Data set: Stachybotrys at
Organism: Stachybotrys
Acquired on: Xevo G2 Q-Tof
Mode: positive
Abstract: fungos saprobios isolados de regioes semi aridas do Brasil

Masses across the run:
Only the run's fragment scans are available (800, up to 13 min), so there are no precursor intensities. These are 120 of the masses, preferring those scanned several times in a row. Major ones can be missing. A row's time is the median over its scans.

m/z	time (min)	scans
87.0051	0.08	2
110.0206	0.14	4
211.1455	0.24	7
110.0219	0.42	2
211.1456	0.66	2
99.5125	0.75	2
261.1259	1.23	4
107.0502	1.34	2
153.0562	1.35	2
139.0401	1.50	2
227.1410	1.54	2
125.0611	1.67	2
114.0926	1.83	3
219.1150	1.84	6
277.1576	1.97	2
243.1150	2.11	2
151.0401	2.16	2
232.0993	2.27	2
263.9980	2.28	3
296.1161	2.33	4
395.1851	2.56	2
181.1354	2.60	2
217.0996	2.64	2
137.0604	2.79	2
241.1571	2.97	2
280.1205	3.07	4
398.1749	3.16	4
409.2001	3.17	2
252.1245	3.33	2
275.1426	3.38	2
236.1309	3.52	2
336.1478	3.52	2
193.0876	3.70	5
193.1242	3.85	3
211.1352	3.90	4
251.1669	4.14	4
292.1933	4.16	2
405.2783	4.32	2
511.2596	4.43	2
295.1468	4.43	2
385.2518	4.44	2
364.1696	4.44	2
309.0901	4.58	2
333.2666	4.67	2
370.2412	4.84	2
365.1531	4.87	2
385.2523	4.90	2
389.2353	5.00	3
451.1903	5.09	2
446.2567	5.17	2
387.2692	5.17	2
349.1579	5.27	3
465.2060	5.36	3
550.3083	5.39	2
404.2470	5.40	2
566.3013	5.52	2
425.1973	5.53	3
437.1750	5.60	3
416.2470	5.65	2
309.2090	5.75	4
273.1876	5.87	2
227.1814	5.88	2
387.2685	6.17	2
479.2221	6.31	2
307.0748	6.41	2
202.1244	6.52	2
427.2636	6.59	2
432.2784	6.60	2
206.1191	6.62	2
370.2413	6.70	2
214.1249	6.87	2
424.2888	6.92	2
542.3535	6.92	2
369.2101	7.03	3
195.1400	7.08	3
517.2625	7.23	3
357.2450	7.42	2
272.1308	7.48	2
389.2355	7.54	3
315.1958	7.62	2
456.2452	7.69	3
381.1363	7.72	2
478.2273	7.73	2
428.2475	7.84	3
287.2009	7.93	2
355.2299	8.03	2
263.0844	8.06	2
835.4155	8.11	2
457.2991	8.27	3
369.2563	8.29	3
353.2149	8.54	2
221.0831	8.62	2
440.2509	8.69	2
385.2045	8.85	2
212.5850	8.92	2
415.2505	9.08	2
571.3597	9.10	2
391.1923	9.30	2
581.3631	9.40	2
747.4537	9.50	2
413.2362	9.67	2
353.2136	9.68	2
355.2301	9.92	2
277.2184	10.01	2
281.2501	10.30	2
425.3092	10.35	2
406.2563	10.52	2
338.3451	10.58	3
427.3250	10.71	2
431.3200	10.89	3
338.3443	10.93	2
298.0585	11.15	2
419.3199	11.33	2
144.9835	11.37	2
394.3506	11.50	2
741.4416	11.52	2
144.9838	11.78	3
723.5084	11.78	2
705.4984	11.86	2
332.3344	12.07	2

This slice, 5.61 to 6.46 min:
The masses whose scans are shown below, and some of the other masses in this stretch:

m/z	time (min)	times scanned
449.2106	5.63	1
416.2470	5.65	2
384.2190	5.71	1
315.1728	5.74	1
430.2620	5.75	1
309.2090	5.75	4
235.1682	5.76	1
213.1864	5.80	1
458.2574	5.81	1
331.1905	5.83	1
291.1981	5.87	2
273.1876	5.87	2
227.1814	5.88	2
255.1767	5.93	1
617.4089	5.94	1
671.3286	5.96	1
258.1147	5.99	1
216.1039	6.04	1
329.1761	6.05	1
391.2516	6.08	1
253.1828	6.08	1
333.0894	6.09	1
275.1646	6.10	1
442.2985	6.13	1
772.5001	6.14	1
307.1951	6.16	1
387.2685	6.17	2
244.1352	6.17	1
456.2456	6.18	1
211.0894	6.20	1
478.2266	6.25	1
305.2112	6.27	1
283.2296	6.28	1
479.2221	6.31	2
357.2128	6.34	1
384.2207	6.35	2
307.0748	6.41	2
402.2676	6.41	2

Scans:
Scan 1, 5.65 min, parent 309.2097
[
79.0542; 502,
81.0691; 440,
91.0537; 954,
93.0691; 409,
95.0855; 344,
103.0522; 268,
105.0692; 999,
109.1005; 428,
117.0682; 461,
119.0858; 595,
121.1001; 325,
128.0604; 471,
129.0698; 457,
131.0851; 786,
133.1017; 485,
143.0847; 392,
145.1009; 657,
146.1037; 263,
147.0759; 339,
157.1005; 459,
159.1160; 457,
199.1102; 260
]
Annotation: Best ion formula, uncertain: C18H29O4+. Estimated probability 0.63.
Assigned peaks:
  159.1160 C12H15+
  157.1005 C12H13+
  145.1009 C11H13+
  143.0847 C11H11+
  133.1017 C10H13+
  131.0851 C10H11+
  129.0698 C10H9+
  121.1001 C9H13+
  119.0858 C9H11+
  109.1005 C8H13+
  105.0692 C8H9+
  95.0855 C7H11+
  93.0691 C7H9+
  91.0537 C7H7+
  81.0691 C6H9+
  79.0542 C6H7+

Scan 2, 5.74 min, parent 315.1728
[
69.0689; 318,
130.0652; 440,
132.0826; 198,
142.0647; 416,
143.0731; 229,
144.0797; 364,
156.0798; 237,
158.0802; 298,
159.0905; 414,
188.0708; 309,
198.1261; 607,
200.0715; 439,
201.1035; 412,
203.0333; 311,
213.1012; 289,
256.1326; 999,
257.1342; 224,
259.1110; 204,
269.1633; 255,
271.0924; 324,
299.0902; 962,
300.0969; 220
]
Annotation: Likely formula C18H22N2O3 ([M+H]+, ion C18H23N2O3+). Estimated probability 0.90.
Assigned peaks:
  269.1633 C17H21N2O+ (CH2O2 lost)
  256.1326 C16H18NO2+ (C2H5NO lost)
  213.1012 C13H13N2O+
  200.0715 C12H10NO2+
  198.1261 C14H16N+
  188.0708 C11H10NO2+
  159.0905 C10H11N2+
  158.0802 C7H12NO3+
  156.0798 C11H10N+
  144.0797 C10H10N+
  143.0731 C10H9N+•
  142.0647 C10H8N+
  130.0652 C9H8N+
  69.0689 C5H9+
Possible structures for C18H22N2O3 [M+H]+ (probability):
  Ac-r-N-DMAT, C=CC(C)(C)n1cc(CC(NC(C)=O)C(=O)O)c2ccccc21, p=27%
  CC(=O)NC(Cc1c[nH]c2cc(CC=C(C)C)ccc12)C(=O)O, p=3%
  other, p=70%

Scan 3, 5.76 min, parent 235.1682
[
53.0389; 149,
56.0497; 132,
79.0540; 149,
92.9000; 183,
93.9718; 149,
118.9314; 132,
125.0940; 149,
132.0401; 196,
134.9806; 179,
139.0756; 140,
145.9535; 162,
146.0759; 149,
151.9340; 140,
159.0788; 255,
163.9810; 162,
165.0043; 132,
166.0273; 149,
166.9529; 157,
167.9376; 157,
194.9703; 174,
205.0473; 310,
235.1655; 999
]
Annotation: Best ion formula, uncertain: C13H24NaO2+. This ion alone may not settle the call. Much of the strong signal is not assigned to this ion.

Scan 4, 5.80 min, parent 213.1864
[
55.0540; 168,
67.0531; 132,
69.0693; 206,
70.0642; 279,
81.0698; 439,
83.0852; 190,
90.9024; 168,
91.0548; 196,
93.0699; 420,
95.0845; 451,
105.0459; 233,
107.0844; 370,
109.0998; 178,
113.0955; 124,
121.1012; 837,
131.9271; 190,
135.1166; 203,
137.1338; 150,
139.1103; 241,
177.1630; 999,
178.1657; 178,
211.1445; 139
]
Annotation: Neutral losses: 2 H2O to 177.1630. Low-mass fragments fit 83.0852 C6H11+, 81.0698 C6H9+, 55.0540 C4H7+. No formula scored well. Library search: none.

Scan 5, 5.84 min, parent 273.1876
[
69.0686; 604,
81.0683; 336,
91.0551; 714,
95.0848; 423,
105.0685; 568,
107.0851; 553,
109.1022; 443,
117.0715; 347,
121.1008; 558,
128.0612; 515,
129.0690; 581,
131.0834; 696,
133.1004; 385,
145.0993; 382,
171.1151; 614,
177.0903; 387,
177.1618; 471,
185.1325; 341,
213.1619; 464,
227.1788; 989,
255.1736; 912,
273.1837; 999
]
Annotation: Composition C18H25O2+; not identified further. Estimated probability 0.99.
Assigned peaks:
  273.1837 C18H25O2+ (precursor)
  255.1736 C18H23O+ (H2O lost)
  227.1788 C17H23+ (CH2O2 lost)
  213.1619 C16H21+ (C2H4O2 lost)
  185.1325 C14H17+ (C4H8O2 lost)
  177.0903 C11H13O2+ (C7H12 lost)
  133.1004 C10H13+
  129.0690 C10H9+
  128.0612 C10H8+•
  121.1008 C9H13+
  107.0851 C8H11+
  95.0848 C7H11+
  91.0551 C7H7+

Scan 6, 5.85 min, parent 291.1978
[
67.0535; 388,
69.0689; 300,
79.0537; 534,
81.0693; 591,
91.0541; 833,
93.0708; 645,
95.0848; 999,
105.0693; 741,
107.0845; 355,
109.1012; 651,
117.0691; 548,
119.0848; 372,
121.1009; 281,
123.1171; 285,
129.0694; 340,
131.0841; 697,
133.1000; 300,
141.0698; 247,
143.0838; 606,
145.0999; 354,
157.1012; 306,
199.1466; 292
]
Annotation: Composition C18H27O3+; not identified further. Estimated probability 1.00.
Assigned peaks:
  199.1466 C15H19+ (C3H8O3 lost)
  157.1012 C12H13+
  145.0999 C11H13+
  141.0698 C11H9+
  133.1000 C10H13+
  129.0694 C10H9+
  123.1171 C9H15+
  121.1009 C9H13+
  119.0848 C9H11+
  117.0691 C9H9+
  109.1012 C8H13+
  107.0845 C8H11+
  105.0693 C8H9+
  95.0848 C7H11+
  93.0708 C7H9+
  91.0541 C7H7+
  81.0693 C6H9+
  79.0537 C6H7+
  69.0689 C5H9+
  67.0535 C5H7+

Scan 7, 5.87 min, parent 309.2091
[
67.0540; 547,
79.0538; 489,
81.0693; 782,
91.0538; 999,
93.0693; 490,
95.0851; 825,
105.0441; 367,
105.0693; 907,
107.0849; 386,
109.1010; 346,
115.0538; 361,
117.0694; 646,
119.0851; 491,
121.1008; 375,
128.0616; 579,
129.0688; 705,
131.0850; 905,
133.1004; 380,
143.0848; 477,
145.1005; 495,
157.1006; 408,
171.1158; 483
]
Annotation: Best ion formula, uncertain: C18H29O4+. Estimated probability 0.84.
Assigned peaks:
  157.1006 C12H13+
  145.1005 C11H13+
  143.0848 C11H11+
  133.1004 C10H13+
  131.0850 C10H11+
  129.0688 C10H9+
  128.0616 C10H8+•
  121.1008 C9H13+
  119.0851 C9H11+
  117.0694 C9H9+
  115.0538 C9H7+
  109.1010 C8H13+
  107.0849 C8H11+
  105.0693 C8H9+
  95.0851 C7H11+
  93.0693 C7H9+
  91.0538 C7H7+
  81.0693 C6H9+
  79.0538 C6H7+
  67.0540 C5H7+

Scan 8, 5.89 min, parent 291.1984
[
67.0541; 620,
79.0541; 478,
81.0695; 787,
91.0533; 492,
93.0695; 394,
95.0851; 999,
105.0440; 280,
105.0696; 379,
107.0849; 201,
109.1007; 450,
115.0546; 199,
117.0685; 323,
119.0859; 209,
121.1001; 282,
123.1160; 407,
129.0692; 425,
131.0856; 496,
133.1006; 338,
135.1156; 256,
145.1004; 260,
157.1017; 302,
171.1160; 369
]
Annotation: Composition C18H27O3+; not identified further. Estimated probability 0.99.
Assigned peaks:
  171.1160 C13H15+
  157.1017 C12H13+
  145.1004 C11H13+
  135.1156 C10H15+
  133.1006 C10H13+
  131.0856 C10H11+
  129.0692 C10H9+
  123.1160 C9H15+
  121.1001 C9H13+
  119.0859 C9H11+
  115.0546 C9H7+
  109.1007 C8H13+
  107.0849 C8H11+
  105.0696 C8H9+
  95.0851 C7H11+
  93.0695 C7H9+
  91.0533 C7H7+
  81.0695 C6H9+
  79.0541 C6H7+
  67.0541 C5H7+

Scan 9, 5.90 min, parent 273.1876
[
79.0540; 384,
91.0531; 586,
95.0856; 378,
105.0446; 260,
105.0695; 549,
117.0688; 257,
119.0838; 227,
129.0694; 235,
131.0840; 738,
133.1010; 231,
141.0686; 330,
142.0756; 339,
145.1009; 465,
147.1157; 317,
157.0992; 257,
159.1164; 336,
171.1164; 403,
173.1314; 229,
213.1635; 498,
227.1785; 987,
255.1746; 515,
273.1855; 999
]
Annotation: Composition C18H25O2+; not identified further. Estimated probability 0.99.
Assigned peaks:
  273.1855 C18H25O2+ (precursor)
  255.1746 C18H23O+ (H2O lost)
  227.1785 C17H23+ (CH2O2 lost)
  213.1635 C16H21+ (C2H4O2 lost)
  173.1314 C13H17+
  171.1164 C13H15+
  159.1164 C12H15+
  147.1157 C11H15+
  145.1009 C11H13+
  141.0686 C11H9+
  133.1010 C10H13+
  129.0694 C10H9+
  117.0688 C9H9+
  105.0695 C8H9+
  95.0856 C7H11+
  91.0531 C7H7+
  79.0540 C6H7+

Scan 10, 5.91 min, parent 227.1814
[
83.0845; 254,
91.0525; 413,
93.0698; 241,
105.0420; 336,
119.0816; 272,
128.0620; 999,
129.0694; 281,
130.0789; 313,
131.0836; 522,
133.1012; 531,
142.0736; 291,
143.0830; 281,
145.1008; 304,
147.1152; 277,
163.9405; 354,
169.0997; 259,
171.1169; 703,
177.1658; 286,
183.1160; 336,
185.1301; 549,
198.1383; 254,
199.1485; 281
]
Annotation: Composition C17H23+; not identified further. This scan alone may not settle the call.

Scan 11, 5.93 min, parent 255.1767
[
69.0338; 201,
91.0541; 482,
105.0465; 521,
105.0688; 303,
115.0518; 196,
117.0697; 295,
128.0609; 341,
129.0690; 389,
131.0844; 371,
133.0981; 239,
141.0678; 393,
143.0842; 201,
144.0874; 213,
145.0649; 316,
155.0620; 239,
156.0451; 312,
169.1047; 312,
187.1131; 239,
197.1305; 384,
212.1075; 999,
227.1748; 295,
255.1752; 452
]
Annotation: Best ion formula, uncertain: C18H23O+. Much of the strong signal is not assigned to this ion.

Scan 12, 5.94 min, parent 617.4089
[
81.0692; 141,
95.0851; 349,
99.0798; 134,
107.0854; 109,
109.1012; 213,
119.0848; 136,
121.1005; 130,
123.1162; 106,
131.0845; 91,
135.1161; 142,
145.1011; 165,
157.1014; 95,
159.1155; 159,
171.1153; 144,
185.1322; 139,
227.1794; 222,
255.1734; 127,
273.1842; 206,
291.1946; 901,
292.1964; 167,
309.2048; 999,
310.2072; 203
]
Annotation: Best ion formula, uncertain: C36H57O8+. Estimated probability 0.81.
Assigned peaks:
  309.2048 C18H29O4+
  291.1946 C18H27O3+
  273.1842 C18H25O2+
  255.1734 C18H23O+
  227.1794 C17H23+
  185.1322 C14H17+
  171.1153 C13H15+
  159.1155 C12H15+
  157.1014 C12H13+
  145.1011 C11H13+
  135.1161 C10H15+
  131.0845 C10H11+
  123.1162 C9H15+
  121.1005 C9H13+
  119.0848 C9H11+
  109.1012 C8H13+
  107.0854 C8H11+
  99.0798 C6H11O+
  95.0851 C7H11+
  81.0692 C6H9+

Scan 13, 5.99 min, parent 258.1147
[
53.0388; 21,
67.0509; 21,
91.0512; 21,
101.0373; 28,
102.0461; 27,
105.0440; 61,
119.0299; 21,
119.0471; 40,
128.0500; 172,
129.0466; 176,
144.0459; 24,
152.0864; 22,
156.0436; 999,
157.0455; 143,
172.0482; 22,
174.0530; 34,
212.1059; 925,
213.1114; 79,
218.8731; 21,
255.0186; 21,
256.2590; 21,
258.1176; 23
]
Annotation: Likely formula C15H15NO3 ([M+H]+, ion C15H16NO3+). Estimated probability 0.84.
Assigned peaks:
  212.1059 C14H14NO+ (CH2O2 lost)
  156.0436 C10H6NO+
  128.0500 C9H6N+

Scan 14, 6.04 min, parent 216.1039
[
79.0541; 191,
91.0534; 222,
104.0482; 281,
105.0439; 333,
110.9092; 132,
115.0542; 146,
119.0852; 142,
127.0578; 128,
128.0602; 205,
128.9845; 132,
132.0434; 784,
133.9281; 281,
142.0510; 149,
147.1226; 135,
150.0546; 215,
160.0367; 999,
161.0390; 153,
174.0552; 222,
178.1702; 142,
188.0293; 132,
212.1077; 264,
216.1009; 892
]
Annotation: Likely formula C13H13NO2 ([M+H]+, ion C13H14NO2+). Much of the strong signal is not assigned to this ion.

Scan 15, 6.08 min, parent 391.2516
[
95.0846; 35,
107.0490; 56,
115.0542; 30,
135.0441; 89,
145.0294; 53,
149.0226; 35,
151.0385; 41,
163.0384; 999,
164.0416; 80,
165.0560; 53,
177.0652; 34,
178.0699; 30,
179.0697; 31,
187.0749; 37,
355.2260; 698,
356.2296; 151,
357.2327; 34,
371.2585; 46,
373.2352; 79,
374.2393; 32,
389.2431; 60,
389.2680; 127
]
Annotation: Likely formula C23H34O5 ([M+H]+, ion C23H35O5+). Estimated probability 0.84. Likely class: Prenol lipids.
Assigned peaks:
  373.2352 C23H33O4+ (H2O lost)
  355.2260 C23H31O3+ (2 H2O lost)
  163.0384 C9H7O3+
  151.0385 C8H7O3+
  135.0441 C8H7O2+
  107.0490 C7H7O+
Possible structures for C23H34O5 [M+H]+ (probability):
  Parvisporin, CC(=CCc1c(O)cc(CO)c(C=O)c1O)CCC=C(C)CCCC(C)(C)O, p=8%
  CC(=CCc1c(O)cc(C)c(C(=O)O)c1O)CCC1(C)C(C)CCC(O)C1C, p=6%
  Grifolinol, CC(C)=CCCC(C)(O)CCCC(C)=CCc1c(O)cc(C)c(C(=O)O)c1O, p=4%
  other, p=82%

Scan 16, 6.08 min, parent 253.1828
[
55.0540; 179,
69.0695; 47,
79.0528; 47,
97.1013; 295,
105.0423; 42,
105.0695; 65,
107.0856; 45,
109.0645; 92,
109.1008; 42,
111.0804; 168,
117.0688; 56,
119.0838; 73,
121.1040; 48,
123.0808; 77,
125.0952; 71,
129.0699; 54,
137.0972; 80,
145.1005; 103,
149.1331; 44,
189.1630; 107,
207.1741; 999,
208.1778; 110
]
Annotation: Likely formula C15H24O3 ([M+H]+, ion C15H25O3+). Estimated probability 0.92.
Assigned peaks:
  207.1741 C14H23O+ (CH2O2 lost)
  189.1630 C14H21+ (CH2O2 + H2O lost)
  149.1331 C11H17+
  129.0699 C10H9+
  125.0952 C8H13O+
  123.0808 C8H11O+
  117.0688 C9H9+
  111.0804 C7H11O+
  109.1008 C8H13+
  109.0645 C7H9O+
  107.0856 C8H11+
  105.0695 C8H9+
  97.1013 C7H13+
  69.0695 C5H9+
  55.0540 C4H7+

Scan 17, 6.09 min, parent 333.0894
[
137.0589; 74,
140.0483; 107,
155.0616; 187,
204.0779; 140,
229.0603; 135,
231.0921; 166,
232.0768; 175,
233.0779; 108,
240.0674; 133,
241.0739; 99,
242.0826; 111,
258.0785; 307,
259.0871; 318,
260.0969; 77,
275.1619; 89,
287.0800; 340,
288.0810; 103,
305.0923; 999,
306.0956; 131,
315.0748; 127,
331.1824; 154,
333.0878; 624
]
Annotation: Likely formula C19H12N2O4 ([M+H]+, ion C19H13N2O4+). Estimated probability 0.76.
Assigned peaks:
  333.0878 C19H13N2O4+ (precursor)
  315.0748 C19H11N2O3+ (H2O lost)
  305.0923 C18H13N2O3+ (CO lost)
  287.0800 C18H11N2O2+ (CH2O2 lost)
  259.0871 C17H11N2O+ (C2H2O3 lost)
  258.0785 C17H10N2O+•
  242.0826 C17H10N2+•
  241.0739 C17H9N2+ (C2H4O4 lost)
  232.0768 C16H10NO+
  231.0921 C16H11N2+
  229.0603 C12H9N2O3+
  140.0483 C10H6N+
Possible structures for C19H12N2O4 [M+H]+ (probability):
  O=C(O)C1=C2C(O)=Nc3cccc(c32)C2(C1)C(O)=Nc1ccccc12, p=38%
  Cc1nc2ccccc2c2c1C(=O)N(c1cccc(C(=O)O)c1)C2=O, p=3%
  other, p=59%

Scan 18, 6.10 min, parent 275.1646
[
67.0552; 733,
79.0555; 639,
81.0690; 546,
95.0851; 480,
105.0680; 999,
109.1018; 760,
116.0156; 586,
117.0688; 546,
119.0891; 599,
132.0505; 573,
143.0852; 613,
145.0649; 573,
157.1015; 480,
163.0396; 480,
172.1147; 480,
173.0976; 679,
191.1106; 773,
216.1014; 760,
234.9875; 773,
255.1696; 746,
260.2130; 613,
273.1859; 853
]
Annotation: Appears at about the same time as scan 16, and the two masses fit one molecule, C15H24O3, as [M+H]+ there and [M+Na]+ here. That would make the ion C15H24NaO3+.

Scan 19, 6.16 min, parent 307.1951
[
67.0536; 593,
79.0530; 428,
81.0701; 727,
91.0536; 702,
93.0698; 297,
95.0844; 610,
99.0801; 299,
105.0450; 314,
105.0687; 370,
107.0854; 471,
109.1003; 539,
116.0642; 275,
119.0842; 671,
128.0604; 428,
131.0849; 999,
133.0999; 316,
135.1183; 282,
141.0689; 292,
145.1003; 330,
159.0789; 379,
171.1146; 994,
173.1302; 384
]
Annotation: Best ion formula, uncertain: C18H27O4+. Estimated probability 0.58.
Assigned peaks:
  145.1003 C11H13+
  141.0689 C11H9+
  133.0999 C10H13+
  131.0849 C10H11+
  119.0842 C9H11+
  109.1003 C8H13+
  107.0854 C8H11+
  105.0687 C8H9+
  99.0801 C6H11O+
  95.0844 C7H11+
  93.0698 C7H9+
  91.0536 C7H7+
  81.0701 C6H9+
  79.0530 C6H7+
  67.0536 C5H7+

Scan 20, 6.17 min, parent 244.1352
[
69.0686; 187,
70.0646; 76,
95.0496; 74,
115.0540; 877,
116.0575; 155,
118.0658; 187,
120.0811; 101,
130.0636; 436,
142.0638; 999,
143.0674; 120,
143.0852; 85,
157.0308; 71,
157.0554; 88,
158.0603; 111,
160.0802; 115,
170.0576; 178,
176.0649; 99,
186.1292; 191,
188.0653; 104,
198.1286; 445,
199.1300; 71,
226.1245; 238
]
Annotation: Likely formula C15H17NO2 ([M+H]+, ion C15H18NO2+). Estimated probability 0.91.
Assigned peaks:
  198.1286 C14H16N+ (CH2O2 lost)
  158.0603 C10H8NO+ (C5H10O lost)
  143.0852 C11H11+
  142.0638 C10H8N+
  120.0811 C8H10N+
  118.0658 C8H8N+
  115.0540 C9H7+
  95.0496 C6H7O+
  70.0646 C4H8N+
  69.0686 C5H9+
Possible structures for C15H17NO2 [M+H]+ (probability):
  CC(C)=CCc1ccc2c(C(=O)CO)c[nH]c2c1 (in silico), p=13%
  CC(C)=CCC12CC(=O)OC1Nc1ccccc12, p=5%
  CC(C)=CCC1(CC=O)C(=O)Nc2ccccc21, p=3%
  other, p=79%

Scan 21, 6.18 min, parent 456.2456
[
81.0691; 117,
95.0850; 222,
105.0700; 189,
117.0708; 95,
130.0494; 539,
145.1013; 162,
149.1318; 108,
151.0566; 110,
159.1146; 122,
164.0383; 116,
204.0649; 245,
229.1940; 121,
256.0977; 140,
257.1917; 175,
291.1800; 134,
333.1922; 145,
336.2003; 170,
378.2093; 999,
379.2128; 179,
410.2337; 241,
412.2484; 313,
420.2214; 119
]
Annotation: Best ion formula, uncertain: C23H38NO6S+. Estimated probability 0.85.
Assigned peaks:
  420.2214 C23H34NO4S+ (2 H2O lost)
  412.2484 C22H38NO4S+ (CO2 lost)
  410.2337 C22H36NO4S+ (CH2O2 lost)
  378.2093 C21H32NO3S+ (C2H6O3 lost)
  336.2003 C19H30NO2S+
  333.1922 C19H27NO4+•
  291.1800 C14H27O6+
  257.1917 C15H29OS+
  229.1940 C17H25+
  204.0649 C11H10NO3+
  164.0383 C5H10NO3S+
  151.0566 C9H11S+
  149.1318 C11H17+
  145.1013 C11H13+
  130.0494 C5H8NO3+
  105.0700 C8H9+
  95.0850 C7H11+
  81.0691 C6H9+

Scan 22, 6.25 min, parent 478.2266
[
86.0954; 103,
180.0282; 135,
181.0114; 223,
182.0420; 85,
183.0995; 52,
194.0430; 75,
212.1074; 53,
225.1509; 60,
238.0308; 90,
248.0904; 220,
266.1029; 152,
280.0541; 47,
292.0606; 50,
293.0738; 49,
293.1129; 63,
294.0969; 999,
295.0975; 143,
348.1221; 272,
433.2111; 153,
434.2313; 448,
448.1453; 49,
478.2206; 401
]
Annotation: Best ion formula, uncertain: C23H37NNaO6S+. This ion alone may not settle the call. Estimated probability 0.77.
Assigned peaks:
  478.2206 C23H37NNaO6S+ (precursor)
  434.2313 C22H37NNaO4S+ (CO2 lost)
  348.1221 C16H23NNaO4S+
  292.0606 C12H15NNaO4S+
  266.1029 C13H16NO5+
  183.0995 C8H16NaO3+
  182.0420 C6H9NNaO4+
  180.0282 C8H6NO4+
  86.0954 C5H12N+

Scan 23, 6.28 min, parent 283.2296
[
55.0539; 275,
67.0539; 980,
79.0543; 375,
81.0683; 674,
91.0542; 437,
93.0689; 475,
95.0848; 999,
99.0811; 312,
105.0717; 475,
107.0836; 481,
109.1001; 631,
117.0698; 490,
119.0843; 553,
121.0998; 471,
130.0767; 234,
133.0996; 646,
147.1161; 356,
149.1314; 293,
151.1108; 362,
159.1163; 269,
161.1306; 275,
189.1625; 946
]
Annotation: Best ion formula, uncertain: C17H31O3+. Estimated probability 0.82.
Assigned peaks:
  189.1625 C14H21+
  151.1108 C10H15O+
  149.1314 C11H17+
  147.1161 C11H15+
  130.0767 C10H10+•
  121.0998 C9H13+
  119.0843 C9H11+
  117.0698 C9H9+
  109.1001 C8H13+
  99.0811 C6H11O+
  95.0848 C7H11+
  93.0689 C7H9+
  91.0542 C7H7+
  79.0543 C6H7+
  67.0539 C5H7+
  55.0539 C4H7+

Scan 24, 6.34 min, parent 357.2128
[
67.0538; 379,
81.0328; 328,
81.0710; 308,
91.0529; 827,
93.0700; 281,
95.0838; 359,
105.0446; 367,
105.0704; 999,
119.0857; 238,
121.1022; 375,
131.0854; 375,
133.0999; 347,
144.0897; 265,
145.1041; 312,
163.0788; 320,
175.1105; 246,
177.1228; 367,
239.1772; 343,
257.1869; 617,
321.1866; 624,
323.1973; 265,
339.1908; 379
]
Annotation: Neutral losses: 2 H2O to 321.1866. Low-mass fragments fit 131.0854 C10H11+, 119.0857 C9H11+, 105.0704 C8H9+, 93.0700 C7H9+, 67.0538 C5H7+. No formula scored well. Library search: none.

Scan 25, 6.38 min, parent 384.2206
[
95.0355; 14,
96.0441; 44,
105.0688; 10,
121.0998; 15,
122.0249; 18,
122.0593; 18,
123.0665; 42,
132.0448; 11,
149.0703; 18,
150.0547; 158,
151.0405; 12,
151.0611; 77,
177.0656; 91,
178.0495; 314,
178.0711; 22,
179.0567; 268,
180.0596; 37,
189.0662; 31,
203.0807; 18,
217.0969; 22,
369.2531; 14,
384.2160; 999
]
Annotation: Likely formula C23H29NO4 ([M+H]+, ion C23H30NO4+). Estimated probability 0.94. Likely class: Isoindoles and derivatives.
Assigned peaks:
  384.2160 C23H30NO4+ (precursor)
  179.0567 C9H9NO3+•
  178.0495 C9H8NO3+
  150.0547 C8H8NO2+
  123.0665 C7H9NO+•
  122.0593 C7H8NO+
  96.0441 C5H6NO+
Possible structures for C23H29NO4 [M+H]+ (probability):
  Chartarlactam E, CC1CCC2C(C)(C)C(=O)CCC2(C)C12Cc1c(O)cc3c(c1O2)CNC3=O, p=14%
  CC1CCC2C(C)(C)C(=O)CCC23Oc2c(cc(O)c4c2CNC4=O)CC13C, p=8%
  CC1CCC2C(C)(C)C3OC3CC23Oc2c(c(O)cc4c2CNC4=O)CC13C, p=6%
  other, p=72%

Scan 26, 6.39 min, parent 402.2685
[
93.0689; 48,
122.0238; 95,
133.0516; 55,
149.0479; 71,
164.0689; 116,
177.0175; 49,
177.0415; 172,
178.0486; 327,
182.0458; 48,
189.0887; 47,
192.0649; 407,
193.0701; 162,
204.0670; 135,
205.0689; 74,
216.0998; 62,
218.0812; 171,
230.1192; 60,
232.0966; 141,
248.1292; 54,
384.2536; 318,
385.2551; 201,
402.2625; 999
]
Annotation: Likely formula C24H35NO4 ([M+H]+, ion C24H36NO4+). Estimated probability 0.94.
Assigned peaks:
  402.2625 C24H36NO4+ (precursor)
  384.2536 C24H34NO3+ (H2O lost)
  248.1292 C14H18NO3+
  232.0966 C13H14NO3+
  218.0812 C12H12NO3+
  192.0649 C10H10NO3+
  178.0486 C9H8NO3+
  177.0415 C9H7NO3+•
  177.0175 C9H5O4+
  149.0479 C8H7NO2+•
  133.0516 C8H7NO+•
  122.0238 C6H4NO2+
  93.0689 C7H9+

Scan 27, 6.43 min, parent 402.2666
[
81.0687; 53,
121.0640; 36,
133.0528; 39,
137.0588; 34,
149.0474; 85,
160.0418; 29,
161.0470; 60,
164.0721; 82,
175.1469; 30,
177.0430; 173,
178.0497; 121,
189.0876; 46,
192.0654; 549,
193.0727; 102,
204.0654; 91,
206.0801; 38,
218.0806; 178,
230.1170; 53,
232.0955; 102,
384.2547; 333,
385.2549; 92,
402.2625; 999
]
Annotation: Likely formula C24H35NO4 ([M+H]+, ion C24H36NO4+). Estimated probability 0.94.
Assigned peaks:
  402.2625 C24H36NO4+ (precursor)
  384.2547 C24H34NO3+ (H2O lost)
  232.0955 C13H14NO3+
  230.1170 C14H16NO2+
  218.0806 C12H12NO3+
  206.0801 C11H12NO3+
  204.0654 C11H10NO3+
  193.0727 C10H11NO3+•
  192.0654 C10H10NO3+
  178.0497 C9H8NO3+
  175.1469 C13H19+
  161.0470 C9H7NO2+•
  149.0474 C8H7NO2+•
  137.0588 C8H9O2+
  121.0640 C8H9O+
  81.0687 C6H9+

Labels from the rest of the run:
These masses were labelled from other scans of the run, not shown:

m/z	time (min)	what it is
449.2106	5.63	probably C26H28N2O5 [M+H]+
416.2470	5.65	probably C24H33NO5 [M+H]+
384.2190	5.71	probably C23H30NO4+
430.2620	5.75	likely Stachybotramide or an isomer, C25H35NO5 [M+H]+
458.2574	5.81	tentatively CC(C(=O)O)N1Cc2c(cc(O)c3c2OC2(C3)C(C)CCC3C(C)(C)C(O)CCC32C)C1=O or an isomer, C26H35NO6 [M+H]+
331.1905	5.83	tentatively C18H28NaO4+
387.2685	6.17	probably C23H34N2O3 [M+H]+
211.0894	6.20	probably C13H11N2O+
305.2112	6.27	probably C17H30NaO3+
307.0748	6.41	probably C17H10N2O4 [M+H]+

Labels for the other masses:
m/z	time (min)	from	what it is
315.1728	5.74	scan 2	probably C18H22N2O3 [M+H]+
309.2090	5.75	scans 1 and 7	tentatively C18H29O4+
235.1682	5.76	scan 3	tentatively C13H24NaO2+ (the spectrum may be mixed)
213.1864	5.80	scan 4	unknown
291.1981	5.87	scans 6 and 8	C18H27O3+
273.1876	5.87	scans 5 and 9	C18H25O2+
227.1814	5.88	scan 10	probably C17H23+
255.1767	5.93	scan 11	tentatively C18H23O+ (the spectrum may be mixed)
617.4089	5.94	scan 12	tentatively C36H57O8+
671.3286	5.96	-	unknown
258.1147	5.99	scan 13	probably C15H15NO3 [M+H]+
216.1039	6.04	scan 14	probably C13H13NO2 [M+H]+ (the spectrum may be mixed)
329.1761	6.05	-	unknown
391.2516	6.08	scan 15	probably C23H34O5 [M+H]+
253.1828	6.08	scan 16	probably C15H24O3 [M+H]+
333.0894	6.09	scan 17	probably C19H12N2O4 [M+H]+
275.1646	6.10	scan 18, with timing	probably [M+Na]+ of the molecule that gives 253.1828 (C15H24O3)
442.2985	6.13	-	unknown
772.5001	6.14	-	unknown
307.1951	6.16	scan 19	tentatively C18H27O4+
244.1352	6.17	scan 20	probably C15H17NO2 [M+H]+
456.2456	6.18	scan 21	tentatively C23H38NO6S+
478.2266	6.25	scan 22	tentatively C23H37NNaO6S+
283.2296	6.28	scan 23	tentatively C17H31O3+
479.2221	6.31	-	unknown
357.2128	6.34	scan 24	unknown
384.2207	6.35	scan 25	probably C23H29NO4 [M+H]+
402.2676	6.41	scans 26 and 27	probably C24H35NO4 [M+H]+

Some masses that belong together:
- At 6.08 min, 2 masses probably come from one molecule, C15H24O3: 253.1828 [M+H]+ and 275.1646 [M+Na]+.